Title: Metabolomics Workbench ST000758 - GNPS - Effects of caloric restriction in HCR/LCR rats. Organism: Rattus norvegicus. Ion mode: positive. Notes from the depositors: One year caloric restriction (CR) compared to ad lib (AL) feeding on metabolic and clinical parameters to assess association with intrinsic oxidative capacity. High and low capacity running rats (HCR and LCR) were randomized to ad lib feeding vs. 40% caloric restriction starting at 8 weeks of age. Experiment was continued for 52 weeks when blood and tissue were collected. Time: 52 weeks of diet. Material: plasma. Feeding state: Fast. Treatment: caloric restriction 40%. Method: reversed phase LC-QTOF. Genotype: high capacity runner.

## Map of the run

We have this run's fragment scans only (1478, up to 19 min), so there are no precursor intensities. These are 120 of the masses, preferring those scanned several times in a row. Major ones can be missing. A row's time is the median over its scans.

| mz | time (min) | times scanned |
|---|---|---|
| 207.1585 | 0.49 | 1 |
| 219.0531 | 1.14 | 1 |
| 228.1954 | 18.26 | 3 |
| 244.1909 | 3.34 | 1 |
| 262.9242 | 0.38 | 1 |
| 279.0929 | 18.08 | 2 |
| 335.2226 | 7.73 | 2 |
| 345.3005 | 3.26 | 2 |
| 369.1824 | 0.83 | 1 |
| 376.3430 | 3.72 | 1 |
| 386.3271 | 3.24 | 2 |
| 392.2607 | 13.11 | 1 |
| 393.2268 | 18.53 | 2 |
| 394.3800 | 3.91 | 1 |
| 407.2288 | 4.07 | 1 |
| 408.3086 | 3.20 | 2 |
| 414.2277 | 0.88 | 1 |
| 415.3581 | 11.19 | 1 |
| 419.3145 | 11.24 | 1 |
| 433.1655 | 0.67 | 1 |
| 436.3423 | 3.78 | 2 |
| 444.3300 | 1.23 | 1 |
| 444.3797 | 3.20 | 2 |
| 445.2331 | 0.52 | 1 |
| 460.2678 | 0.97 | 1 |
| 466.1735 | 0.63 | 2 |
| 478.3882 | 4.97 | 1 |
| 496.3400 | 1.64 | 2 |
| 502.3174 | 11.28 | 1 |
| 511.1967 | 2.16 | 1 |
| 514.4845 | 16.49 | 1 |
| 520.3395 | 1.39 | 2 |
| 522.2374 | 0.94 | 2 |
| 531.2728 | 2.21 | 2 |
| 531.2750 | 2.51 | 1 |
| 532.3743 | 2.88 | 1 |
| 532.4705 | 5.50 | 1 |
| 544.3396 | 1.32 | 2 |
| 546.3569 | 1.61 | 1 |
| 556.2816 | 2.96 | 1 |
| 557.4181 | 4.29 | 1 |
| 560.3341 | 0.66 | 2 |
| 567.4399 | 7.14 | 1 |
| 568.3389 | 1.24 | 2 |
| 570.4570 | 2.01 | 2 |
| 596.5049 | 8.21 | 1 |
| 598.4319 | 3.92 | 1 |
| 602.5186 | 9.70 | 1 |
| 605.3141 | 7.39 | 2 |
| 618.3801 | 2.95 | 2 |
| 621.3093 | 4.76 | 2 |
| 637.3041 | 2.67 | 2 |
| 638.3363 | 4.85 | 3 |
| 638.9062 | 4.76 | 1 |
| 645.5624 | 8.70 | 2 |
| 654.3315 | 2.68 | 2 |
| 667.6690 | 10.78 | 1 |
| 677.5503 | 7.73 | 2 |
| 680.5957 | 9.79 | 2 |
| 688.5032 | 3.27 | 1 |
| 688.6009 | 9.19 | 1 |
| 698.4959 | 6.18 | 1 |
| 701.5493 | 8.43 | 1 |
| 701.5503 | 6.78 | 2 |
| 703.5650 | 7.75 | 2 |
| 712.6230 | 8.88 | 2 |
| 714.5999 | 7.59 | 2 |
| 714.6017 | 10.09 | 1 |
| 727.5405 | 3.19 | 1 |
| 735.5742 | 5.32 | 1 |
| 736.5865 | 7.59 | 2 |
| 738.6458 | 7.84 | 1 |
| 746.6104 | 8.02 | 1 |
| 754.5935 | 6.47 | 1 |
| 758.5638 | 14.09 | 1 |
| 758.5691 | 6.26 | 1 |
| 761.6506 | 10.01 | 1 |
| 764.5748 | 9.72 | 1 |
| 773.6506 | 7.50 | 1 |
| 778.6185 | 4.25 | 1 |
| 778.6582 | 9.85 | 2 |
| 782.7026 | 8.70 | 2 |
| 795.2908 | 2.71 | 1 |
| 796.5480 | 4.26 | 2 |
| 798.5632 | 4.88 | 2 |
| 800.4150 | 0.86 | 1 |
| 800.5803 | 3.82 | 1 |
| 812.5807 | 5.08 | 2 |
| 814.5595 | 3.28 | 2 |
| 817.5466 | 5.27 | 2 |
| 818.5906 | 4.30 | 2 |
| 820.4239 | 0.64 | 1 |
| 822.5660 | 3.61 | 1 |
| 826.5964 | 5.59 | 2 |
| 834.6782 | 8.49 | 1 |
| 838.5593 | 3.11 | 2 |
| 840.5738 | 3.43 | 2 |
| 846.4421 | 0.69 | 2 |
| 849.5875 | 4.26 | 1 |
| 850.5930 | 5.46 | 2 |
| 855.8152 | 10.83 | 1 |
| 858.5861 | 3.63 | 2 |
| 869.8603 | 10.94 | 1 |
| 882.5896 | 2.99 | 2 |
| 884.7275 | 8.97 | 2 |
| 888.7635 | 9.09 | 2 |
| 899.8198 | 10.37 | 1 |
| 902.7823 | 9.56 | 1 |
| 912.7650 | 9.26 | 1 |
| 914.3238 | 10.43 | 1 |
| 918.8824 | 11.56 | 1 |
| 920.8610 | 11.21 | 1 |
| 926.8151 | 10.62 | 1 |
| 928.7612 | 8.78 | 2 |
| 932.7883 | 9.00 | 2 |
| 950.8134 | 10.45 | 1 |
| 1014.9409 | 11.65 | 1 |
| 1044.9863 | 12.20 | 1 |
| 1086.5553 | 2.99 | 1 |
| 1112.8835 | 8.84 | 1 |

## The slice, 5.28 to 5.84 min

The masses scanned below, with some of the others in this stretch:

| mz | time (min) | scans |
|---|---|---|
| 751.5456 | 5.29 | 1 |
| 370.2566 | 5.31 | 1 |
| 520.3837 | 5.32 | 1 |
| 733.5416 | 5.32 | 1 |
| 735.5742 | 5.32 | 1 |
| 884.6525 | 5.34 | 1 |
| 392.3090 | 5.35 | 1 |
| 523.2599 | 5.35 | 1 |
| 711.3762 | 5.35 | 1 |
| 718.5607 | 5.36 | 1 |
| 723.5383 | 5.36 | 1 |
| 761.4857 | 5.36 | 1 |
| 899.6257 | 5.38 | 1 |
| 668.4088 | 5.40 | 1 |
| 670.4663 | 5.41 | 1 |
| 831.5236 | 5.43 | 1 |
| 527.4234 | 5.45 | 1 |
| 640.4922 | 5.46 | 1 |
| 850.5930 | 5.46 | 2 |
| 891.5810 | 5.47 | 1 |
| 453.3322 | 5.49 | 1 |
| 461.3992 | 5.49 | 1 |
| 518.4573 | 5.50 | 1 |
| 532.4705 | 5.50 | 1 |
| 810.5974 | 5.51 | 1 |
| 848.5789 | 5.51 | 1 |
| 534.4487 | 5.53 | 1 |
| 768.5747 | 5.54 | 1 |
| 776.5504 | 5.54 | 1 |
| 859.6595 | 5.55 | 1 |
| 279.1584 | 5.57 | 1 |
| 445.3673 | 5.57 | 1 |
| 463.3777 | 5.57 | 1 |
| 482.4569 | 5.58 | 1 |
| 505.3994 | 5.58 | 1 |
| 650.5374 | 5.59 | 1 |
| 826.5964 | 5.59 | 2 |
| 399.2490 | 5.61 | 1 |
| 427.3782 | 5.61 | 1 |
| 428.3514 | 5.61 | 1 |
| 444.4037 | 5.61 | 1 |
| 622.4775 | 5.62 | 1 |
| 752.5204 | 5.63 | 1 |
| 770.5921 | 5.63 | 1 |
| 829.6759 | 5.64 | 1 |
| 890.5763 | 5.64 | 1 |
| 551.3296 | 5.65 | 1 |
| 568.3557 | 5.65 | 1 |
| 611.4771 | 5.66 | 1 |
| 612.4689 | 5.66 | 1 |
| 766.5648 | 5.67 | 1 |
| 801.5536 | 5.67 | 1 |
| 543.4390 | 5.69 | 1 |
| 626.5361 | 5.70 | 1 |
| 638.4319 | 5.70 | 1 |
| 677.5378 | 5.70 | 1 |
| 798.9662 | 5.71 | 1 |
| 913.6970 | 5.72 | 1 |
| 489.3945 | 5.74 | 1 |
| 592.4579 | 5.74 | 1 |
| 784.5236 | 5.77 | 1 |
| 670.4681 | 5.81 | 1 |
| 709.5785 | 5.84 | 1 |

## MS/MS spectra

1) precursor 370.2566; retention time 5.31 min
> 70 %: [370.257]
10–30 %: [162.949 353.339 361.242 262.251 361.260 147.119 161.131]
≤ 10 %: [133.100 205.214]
Unknown.

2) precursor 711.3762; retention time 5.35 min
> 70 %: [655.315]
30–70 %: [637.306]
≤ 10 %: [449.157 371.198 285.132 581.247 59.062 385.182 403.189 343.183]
C39H48FN8O4+ fits the precursor's mass; [M+H]+ of C39H47FN8O4. Structure not assigned.
Peak formulas, by exact mass: 655.315 C35H40FN8O4+; 637.306 C35H38FN8O3+; 581.247 C31H30FN8O3+; 449.157 C30H22FO3+; 285.132 C10H17N6O4+

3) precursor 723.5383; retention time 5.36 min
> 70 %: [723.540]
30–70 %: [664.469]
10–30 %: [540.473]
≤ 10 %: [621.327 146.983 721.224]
A weak lead: SM 34:2;O2, C39H77N2O6P, [M+Na]+. Estimated probability 0.55.
Peak formulas, by exact mass: 723.540 C39H77N2NaO6P+ precursor; 664.469 C36H68NNaO6P+

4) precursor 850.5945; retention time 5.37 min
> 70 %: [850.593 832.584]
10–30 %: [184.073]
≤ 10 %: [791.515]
Likely the lipid PC 40:6;O (C48H84NO9P, [M+H]+). Estimated probability 0.86.
Peak formulas, by exact mass: 850.593 C48H85NO9P+ precursor; 832.584 C48H83NO8P+; 184.073 C5H15NO4P+

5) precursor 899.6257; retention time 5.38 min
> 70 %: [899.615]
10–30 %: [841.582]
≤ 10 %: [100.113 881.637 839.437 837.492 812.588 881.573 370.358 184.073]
Fragments with one fitting formula: 100.113 C6H14N+.

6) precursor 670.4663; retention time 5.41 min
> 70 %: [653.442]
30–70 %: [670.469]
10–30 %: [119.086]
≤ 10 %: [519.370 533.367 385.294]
Ion C40H64NO7+, likely [M+NH4]+ of C40H60O7; structure open. Estimated probability 0.79.
Peak formulas, by exact mass: 670.469 C40H64NO7+ precursor; 653.442 C40H61O7+; 519.370 C31H51O6+; 119.086 C9H11+

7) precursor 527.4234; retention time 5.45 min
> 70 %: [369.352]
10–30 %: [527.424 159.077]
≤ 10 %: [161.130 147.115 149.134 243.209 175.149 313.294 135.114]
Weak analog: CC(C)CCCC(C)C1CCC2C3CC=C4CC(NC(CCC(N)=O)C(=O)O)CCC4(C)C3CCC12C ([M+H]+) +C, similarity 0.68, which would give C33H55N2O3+. Formula candidates: C30H59N2O3S+, score 0.22. Fragments with one fitting formula: 159.077 C6H11N2O3+.

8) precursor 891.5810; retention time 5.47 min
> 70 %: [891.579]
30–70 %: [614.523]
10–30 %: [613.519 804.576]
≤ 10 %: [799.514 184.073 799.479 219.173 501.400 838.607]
Ion formula probably C46H85NO13P+. The selected precursor is its M+1 isotope peak. Estimated probability 0.80.

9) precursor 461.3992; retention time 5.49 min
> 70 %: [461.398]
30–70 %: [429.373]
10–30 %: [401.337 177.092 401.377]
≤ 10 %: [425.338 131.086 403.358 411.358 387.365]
Ion formula probably C30H53O3+. Estimated probability 0.55.
Chance of each structure for C30H52O3 [M+H]+: Schleicherastatin 1, CCC(CC(O)C(C)C1CCC2C3C(OC)C=C4CC(O)CCC4(C)C3CCC12C)C(C)C: 0.10; CCOC1(OC)CC2C3CC=C4CC(O)CCC4(C)C3CCC2(C)C1C(C)CCCC(C)C: 0.07; CCOC(OC)C(C)CCCC(C)C1CCC2C3CC=C4CC(O)CCC4(C)C3CCC12C: 0.05; COCc1c(C)c(C)c(O)c2c1OC(C)(CCCC(C)CCCC(C)CCCC(C)C)CC2: 0.04; COC1(OC)CCC2(C)C(C1)C(=O)CC1C2CCC2(C)C(C(C)CCC(C)C(C)C)CCC12: 0.03; other: 0.71
Peak formulas, by exact mass: 461.398 C30H53O3+ precursor; 429.373 C29H49O2+; 403.358 C27H47O2+; 401.377 C28H49O+; 387.365 C27H47O+; 177.092 C11H13O2+; 131.086 C10H11+

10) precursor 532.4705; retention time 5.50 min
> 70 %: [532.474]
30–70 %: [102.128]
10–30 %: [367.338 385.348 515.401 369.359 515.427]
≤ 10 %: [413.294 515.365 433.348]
Ion formula probably C34H62NO3+.

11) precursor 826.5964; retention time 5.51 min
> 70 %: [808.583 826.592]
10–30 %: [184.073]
Ion C46H85NO9P+, likely [M+H]+ of C46H84NO9P; structure open. Estimated probability 0.84. Likely class: Glycerophospholipids.
Peak formulas, by exact mass: 826.592 C46H85NO9P+ precursor; 808.583 C46H83NO8P+; 184.073 C5H15NO4P+

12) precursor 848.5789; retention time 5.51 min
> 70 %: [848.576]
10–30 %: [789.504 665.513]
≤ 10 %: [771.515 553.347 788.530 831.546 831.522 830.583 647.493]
Elutes with scan 11, and together they fit one molecule, C46H84NO9P, as [M+H]+ there and [M+Na]+ here. Likely the lipid PC 38:4;O (C46H84NO9P, [M+Na]+). Estimated probability 0.85.
Peak formulas, by exact mass: 848.576 C46H84NNaO9P+ precursor; 789.504 C43H75NaO9P+; 553.347 C25H55NaO9P+

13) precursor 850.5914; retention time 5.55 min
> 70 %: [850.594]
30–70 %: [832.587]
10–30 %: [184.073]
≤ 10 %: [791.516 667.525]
A weak lead: PC 40:6;O, C48H84NO9P, [M+H]+. This scan alone may not settle the call. Estimated probability 0.67.
Peak formulas, by exact mass: 850.594 C48H85NO9P+ precursor; 832.587 C48H83NO8P+; 184.073 C5H15NO4P+

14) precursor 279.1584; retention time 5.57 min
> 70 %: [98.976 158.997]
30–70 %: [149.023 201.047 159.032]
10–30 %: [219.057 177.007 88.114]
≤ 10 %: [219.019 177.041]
Reads as calcium adduct ion (CaC10H27N2O4+). Estimated probability 0.73.

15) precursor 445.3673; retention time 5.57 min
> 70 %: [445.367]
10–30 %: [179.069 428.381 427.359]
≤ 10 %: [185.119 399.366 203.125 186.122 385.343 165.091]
Ion formula C29H49O3+; adduct and structure open.

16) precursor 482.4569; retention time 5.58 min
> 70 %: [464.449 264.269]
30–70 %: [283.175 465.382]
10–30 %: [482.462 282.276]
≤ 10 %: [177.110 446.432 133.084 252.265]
A weak lead: Cer 30:1;O2, C30H59NO3, [M+H]+. This scan alone may not settle the call. Estimated probability 0.55.
Peak formulas, by exact mass: 482.462 C30H60NO3+ precursor; 464.449 C30H58NO2+; 264.269 C18H34N+

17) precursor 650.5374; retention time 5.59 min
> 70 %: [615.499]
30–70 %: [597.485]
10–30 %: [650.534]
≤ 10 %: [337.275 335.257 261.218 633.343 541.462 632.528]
Ion C39H72NO6+, likely [M+NH4]+ of C39H68O6; structure open. Estimated probability 0.89.
Peak formulas, by exact mass: 650.534 C39H72NO6+ precursor; 615.499 C39H67O5+; 337.275 C21H37O3+

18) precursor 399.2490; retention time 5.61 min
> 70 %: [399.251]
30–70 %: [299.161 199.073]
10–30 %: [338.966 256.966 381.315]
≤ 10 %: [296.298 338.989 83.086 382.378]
[M+H]+ of C18H39O7P: Tri(butoxyethyl)phosphate, CCCCOCCOP(=O)(OCCOCCCC)OCCOCCCC, or an isomer much like it. Estimated probability 0.92.
Chance of each structure for C18H39O7P [M+H]+: Tri(butoxyethyl)phosphate, CCCCOCCOP(=O)(OCCOCCCC)OCCOCCCC: 0.47; other: 0.53
Peak formulas, by exact mass: 399.251 C18H40O7P+ precursor; 299.161 C12H28O6P+; 199.073 C6H16O5P+; 83.086 C6H11+

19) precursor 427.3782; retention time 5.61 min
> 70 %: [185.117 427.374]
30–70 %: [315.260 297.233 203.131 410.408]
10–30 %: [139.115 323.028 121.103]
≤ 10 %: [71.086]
Fragments with one fitting formula: 71.086 C5H11+.

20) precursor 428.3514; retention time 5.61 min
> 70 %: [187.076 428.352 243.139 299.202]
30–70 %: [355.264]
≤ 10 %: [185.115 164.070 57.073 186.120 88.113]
Ion formula probably C28H46NO2+. Estimated probability 0.80.
Peak formulas, by exact mass: 428.352 C28H46NO2+ precursor; 355.264 C24H35O2+; 299.202 C20H27O2+; 243.139 C16H19O2+; 187.076 C12H11O2+; 164.070 C9H10NO2+

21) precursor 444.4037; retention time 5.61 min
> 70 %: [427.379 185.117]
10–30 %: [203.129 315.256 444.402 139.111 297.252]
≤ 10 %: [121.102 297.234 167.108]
Ion C26H54NO4+, likely [M+NH4]+ of C26H50O4; structure open. Estimated probability 0.99.
Peak formulas, by exact mass: 444.402 C26H54NO4+ precursor; 427.379 C26H51O4+; 315.256 C18H35O4+; 203.129 C10H19O4+; 185.117 C10H17O3+; 139.111 C9H15O+; 121.102 C9H13+

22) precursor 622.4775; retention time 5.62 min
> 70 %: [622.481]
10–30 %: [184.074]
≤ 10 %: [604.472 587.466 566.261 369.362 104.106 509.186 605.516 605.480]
Ion formula probably C33H69NO7P+. Estimated probability 0.73. Likely class: Glycerophospholipids.
Peak formulas, by exact mass: 622.481 C33H69NO7P+ precursor; 604.472 C33H67NO6P+; 184.074 C5H15NO4P+; 104.106 C5H14NO+

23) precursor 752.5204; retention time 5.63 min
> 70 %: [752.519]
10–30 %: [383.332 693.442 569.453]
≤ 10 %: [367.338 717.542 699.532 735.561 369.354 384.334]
Ion formula probably C40H76NNaO8P+. Estimated probability 0.62. Likely class: Glycerophospholipids.
Peak formulas, by exact mass: 752.519 C40H76NNaO8P+ precursor; 699.532 C40H76O7P+; 369.354 C27H45+; 367.338 C27H43+

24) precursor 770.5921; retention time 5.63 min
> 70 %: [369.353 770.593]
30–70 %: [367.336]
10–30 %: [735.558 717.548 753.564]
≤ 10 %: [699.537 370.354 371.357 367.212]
Ion C47H80NO7+, likely [M+NH4]+ of C47H76O7; structure open. This scan alone may not settle the call. Estimated probability 0.81.
Peak formulas, by exact mass: 770.593 C47H80NO7+ precursor; 753.564 C47H77O7+; 735.558 C47H75O6+; 717.548 C47H73O5+; 699.537 C47H71O4+; 369.353 C27H45+; 367.336 C27H43+; 367.212 C20H31O6+

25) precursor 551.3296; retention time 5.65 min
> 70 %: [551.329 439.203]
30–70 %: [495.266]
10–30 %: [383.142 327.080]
Tentatively bis(2,4-ditert-butylphenyl) phenyl phosphate, CC(C)(C)c1ccc(OP(=O)(Oc2ccccc2)Oc2ccc(C(C)(C)C)cc2C(C)(C)C)c(C(C)(C)C)c1 (C34H47O4P, [M+H]+). Estimated probability 0.55.
Chance of each structure for C34H47O4P [M+H]+: bis(2,4-ditert-butylphenyl) phenyl phosphate, CC(C)(C)c1ccc(OP(=O)(Oc2ccccc2)Oc2ccc(C(C)(C)C)cc2C(C)(C)C)c(C(C)(C)C)c1: 0.55; other: 0.45
Peak formulas, by exact mass: 551.329 C34H48O4P+ precursor; 495.266 C30H40O4P+; 439.203 C26H32O4P+; 383.142 C22H24O4P+; 327.080 C18H16O4P+

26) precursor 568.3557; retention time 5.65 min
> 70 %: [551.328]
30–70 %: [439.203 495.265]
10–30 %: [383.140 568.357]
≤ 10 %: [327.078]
Appears at about the same time as scan 25, and the two masses fit one molecule, C34H47O4P, as [M+H]+ there and [M+NH4]+ here. The ion is then C34H51NO4P+.
Chance of each structure for C34H47O4P [M+NH4]+: bis(2,4-ditert-butylphenyl) phenyl phosphate, CC(C)(C)c1ccc(OP(=O)(Oc2ccccc2)Oc2ccc(C(C)(C)C)cc2C(C)(C)C)c(C(C)(C)C)c1: 0.22; CC(C)(C)c1ccc(OP(=O)(Oc2ccc(C(C)(C)C)cc2)Oc2ccc(C(C)(C)C)cc2C(C)(C)C)cc1 (in silico): 0.12; other: 0.66
Peak formulas, by exact mass: 568.357 C34H51NO4P+ precursor; 551.328 C34H48O4P+; 495.265 C30H40O4P+; 439.203 C26H32O4P+; 383.140 C22H24O4P+; 327.078 C18H16O4P+

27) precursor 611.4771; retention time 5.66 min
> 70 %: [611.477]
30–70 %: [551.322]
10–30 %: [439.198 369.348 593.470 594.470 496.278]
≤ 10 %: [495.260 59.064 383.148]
Ion formula probably C38H63N2O4+. This ion alone may not settle the call.

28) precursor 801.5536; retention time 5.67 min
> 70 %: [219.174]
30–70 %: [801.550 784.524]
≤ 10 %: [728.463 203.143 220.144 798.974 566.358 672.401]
Tentatively Irganox 3114, CC(C)(C)c1cc(Cn2c(=O)n(Cc3cc(C(C)(C)C)c(O)c(C(C)(C)C)c3)c(=O)n(Cc3cc(C(C)(C)C)c(O)c(C(C)(C)C)c3)c2=O)cc(C(C)(C)C)c1O (C48H69N3O6, [M+NH4]+). Estimated probability 0.66.
Chance of each structure for C48H69N3O6 [M+NH4]+: Irganox 3114, CC(C)(C)c1cc(Cn2c(=O)n(Cc3cc(C(C)(C)C)c(O)c(C(C)(C)C)c3)c(=O)n(Cc3cc(C(C)(C)C)c(O)c(C(C)(C)C)c3)c2=O)cc(C(C)(C)C)c1O: 0.66; other: 0.34
Peak formulas, by exact mass: 801.550 C48H73N4O6+ precursor; 784.524 C48H70N3O6+; 728.463 C44H62N3O6+; 220.144 C12H18N3O+; 219.174 C15H23O+; 203.143 C14H19O+

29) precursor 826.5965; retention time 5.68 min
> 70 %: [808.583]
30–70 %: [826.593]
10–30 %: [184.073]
Comes out with scan 12, and the two masses fit one molecule, C46H84NO9P, as [M+Na]+ there and [M+H]+ here. Likely the lipid PC 38:4;O (C46H84NO9P, [M+H]+). Estimated probability 0.71.
Peak formulas, by exact mass: 826.593 C46H85NO9P+ precursor; 808.583 C46H83NO8P+; 184.073 C5H15NO4P+

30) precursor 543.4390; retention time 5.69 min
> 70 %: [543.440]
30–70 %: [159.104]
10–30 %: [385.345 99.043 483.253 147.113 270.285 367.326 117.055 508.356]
Fragments with one fitting formula: 117.055 C5H9O3+.

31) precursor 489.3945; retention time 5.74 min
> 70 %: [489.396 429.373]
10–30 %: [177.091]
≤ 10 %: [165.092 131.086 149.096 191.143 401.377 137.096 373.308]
Ion formula C31H53O4+; adduct and structure open. Estimated probability 0.98.
Peak formulas, by exact mass: 489.396 C31H53O4+ precursor; 429.373 C29H49O2+; 401.377 C28H49O+; 191.143 C13H19O+; 177.091 C11H13O2+; 165.092 C10H13O2+; 149.096 C10H13O+; 131.086 C10H11+

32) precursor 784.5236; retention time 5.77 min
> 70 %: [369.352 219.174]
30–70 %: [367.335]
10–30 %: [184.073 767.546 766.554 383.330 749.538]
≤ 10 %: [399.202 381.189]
Tentatively Irganox 3114, CC(C)(C)c1cc(Cn2c(=O)n(Cc3cc(C(C)(C)C)c(O)c(C(C)(C)C)c3)c(=O)n(Cc3cc(C(C)(C)C)c(O)c(C(C)(C)C)c3)c2=O)cc(C(C)(C)C)c1O (C48H69N3O6, [M+H]+). This scan alone may not settle the call. Estimated probability 0.56.
Chance of each structure for C48H69N3O6 [M+H]+: Irganox 3114, CC(C)(C)c1cc(Cn2c(=O)n(Cc3cc(C(C)(C)C)c(O)c(C(C)(C)C)c3)c(=O)n(Cc3cc(C(C)(C)C)c(O)c(C(C)(C)C)c3)c2=O)cc(C(C)(C)C)c1O: 0.56; other: 0.44
Peak formulas, by exact mass: 369.352 C27H45+; 219.174 C15H23O+

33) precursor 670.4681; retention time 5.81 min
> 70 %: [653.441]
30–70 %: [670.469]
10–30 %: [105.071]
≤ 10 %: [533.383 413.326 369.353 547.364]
[M+NH4]+ of C40H60O7; a weak lead is CCCCCCCCCCCCCCCCCC(=O)OCC(O)C1OC(c2ccc(C)cc2)OC2COC(c3ccc(C)cc3)OC21 or something close to it. Estimated probability 0.59.
Peak formulas, by exact mass: 670.469 C40H64NO7+ precursor; 653.441 C40H61O7+; 533.383 C32H53O6+; 413.326 C24H45O5+; 369.353 C27H45+; 105.071 C8H9+

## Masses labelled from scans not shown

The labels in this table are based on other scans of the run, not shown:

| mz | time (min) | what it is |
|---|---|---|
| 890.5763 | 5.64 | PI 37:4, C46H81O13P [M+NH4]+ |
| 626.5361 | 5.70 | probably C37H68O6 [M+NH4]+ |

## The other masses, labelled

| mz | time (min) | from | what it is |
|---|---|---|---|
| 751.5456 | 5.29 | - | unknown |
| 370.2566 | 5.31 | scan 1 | unknown |
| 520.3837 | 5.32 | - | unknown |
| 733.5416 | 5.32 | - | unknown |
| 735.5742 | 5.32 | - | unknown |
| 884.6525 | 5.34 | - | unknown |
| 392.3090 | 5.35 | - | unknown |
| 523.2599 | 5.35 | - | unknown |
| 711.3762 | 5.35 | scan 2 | probably C39H47FN8O4 [M+H]+ |
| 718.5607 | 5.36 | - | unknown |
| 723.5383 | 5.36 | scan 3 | tentatively SM 34:2;O2, C39H77N2O6P [M+Na]+ |
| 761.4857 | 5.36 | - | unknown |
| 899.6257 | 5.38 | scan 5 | unknown |
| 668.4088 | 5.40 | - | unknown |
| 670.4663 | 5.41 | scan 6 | probably C40H60O7 [M+NH4]+ |
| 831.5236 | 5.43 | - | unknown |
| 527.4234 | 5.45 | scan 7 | unknown |
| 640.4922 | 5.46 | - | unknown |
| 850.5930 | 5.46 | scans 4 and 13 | likely PC 40:6;O, C48H84NO9P [M+H]+ |
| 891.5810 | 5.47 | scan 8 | perhaps an isotope peak of C46H85NO13P+ |
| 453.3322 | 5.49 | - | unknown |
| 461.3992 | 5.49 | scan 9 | tentatively C30H53O3+ |
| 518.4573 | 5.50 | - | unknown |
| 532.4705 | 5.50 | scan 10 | tentatively C34H62NO3+ |
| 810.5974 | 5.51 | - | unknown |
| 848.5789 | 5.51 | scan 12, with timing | probably [M+Na]+ of the molecule that gives 826.5964 (likely PC 38:4;O) |
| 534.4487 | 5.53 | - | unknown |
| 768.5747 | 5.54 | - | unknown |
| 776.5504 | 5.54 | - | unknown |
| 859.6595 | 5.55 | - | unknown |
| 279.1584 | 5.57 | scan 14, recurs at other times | probably a calcium adduct ion (perhaps background, or a peak's tail) |
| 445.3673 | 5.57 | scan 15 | probably C29H49O3+ |
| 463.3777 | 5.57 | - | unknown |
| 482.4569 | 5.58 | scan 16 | tentatively Cer 30:1;O2, C30H59NO3 [M+H]+ |
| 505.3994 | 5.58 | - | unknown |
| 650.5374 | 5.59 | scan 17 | probably C39H68O6 [M+NH4]+ |
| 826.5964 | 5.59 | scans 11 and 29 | likely PC 38:4;O, C46H84NO9P [M+H]+ |
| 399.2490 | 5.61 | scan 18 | Tri(butoxyethyl)phosphate or an isomer, C18H39O7P [M+H]+, usually a lab contaminant |
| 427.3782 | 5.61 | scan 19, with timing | probably [M+H]+ of the molecule that gives 444.4037 (C26H50O4) |
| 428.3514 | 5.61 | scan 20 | tentatively C28H46NO2+ |
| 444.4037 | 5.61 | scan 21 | probably C26H50O4 [M+NH4]+ |
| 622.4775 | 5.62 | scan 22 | tentatively C33H69NO7P+ |
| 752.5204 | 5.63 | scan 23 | tentatively C40H76NNaO8P+ |
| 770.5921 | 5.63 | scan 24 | probably C47H76O7 [M+NH4]+ |
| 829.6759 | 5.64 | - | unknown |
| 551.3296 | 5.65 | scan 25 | tentatively bis(2,4-ditert-butylphenyl) phenyl phosphate, C34H47O4P [M+H]+, usually a lab contaminant |
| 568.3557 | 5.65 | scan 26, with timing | probably [M+NH4]+ of the molecule that gives 551.3296 (tentatively bis(2,4-ditert-butylphenyl) phenyl phosphate), usually a lab contaminant |
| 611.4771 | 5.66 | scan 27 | tentatively C38H63N2O4+ |
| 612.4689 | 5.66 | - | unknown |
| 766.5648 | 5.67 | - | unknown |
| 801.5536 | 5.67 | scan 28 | tentatively Irganox 3114, C48H69N3O6 [M+NH4]+, usually a lab contaminant |
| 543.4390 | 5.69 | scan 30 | unknown |
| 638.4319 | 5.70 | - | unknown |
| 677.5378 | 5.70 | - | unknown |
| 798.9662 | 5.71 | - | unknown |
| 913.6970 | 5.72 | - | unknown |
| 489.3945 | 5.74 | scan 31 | C31H53O4+ |
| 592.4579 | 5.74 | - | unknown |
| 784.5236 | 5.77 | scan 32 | tentatively Irganox 3114, C48H69N3O6 [M+H]+, usually a lab contaminant |
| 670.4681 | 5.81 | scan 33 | tentatively CCCCCCCCCCCCCCCCCC(=O)OCC(O)C1OC(c2ccc(C)cc2)OC2COC(c3ccc(C)cc3)OC21 or an isomer, C40H60O7 [M+NH4]+, usually a lab contaminant |
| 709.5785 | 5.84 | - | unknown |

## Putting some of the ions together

- At 5.59 min, 2 masses probably come from one molecule, likely PC 38:4;O (C46H84NO9P): 826.5964 [M+H]+ and 848.5789 [M+Na]+.
- At 5.61 min, 2 masses probably come from one molecule, C26H50O4: 444.4037 [M+NH4]+ and 427.3782 [M+H]+.
- At 5.65 min, 2 masses probably come from one molecule, tentatively bis(2,4-ditert-butylphenyl) phenyl phosphate (C34H47O4P), usually a lab contaminant: 551.3296 [M+H]+ and 568.3557 [M+NH4]+.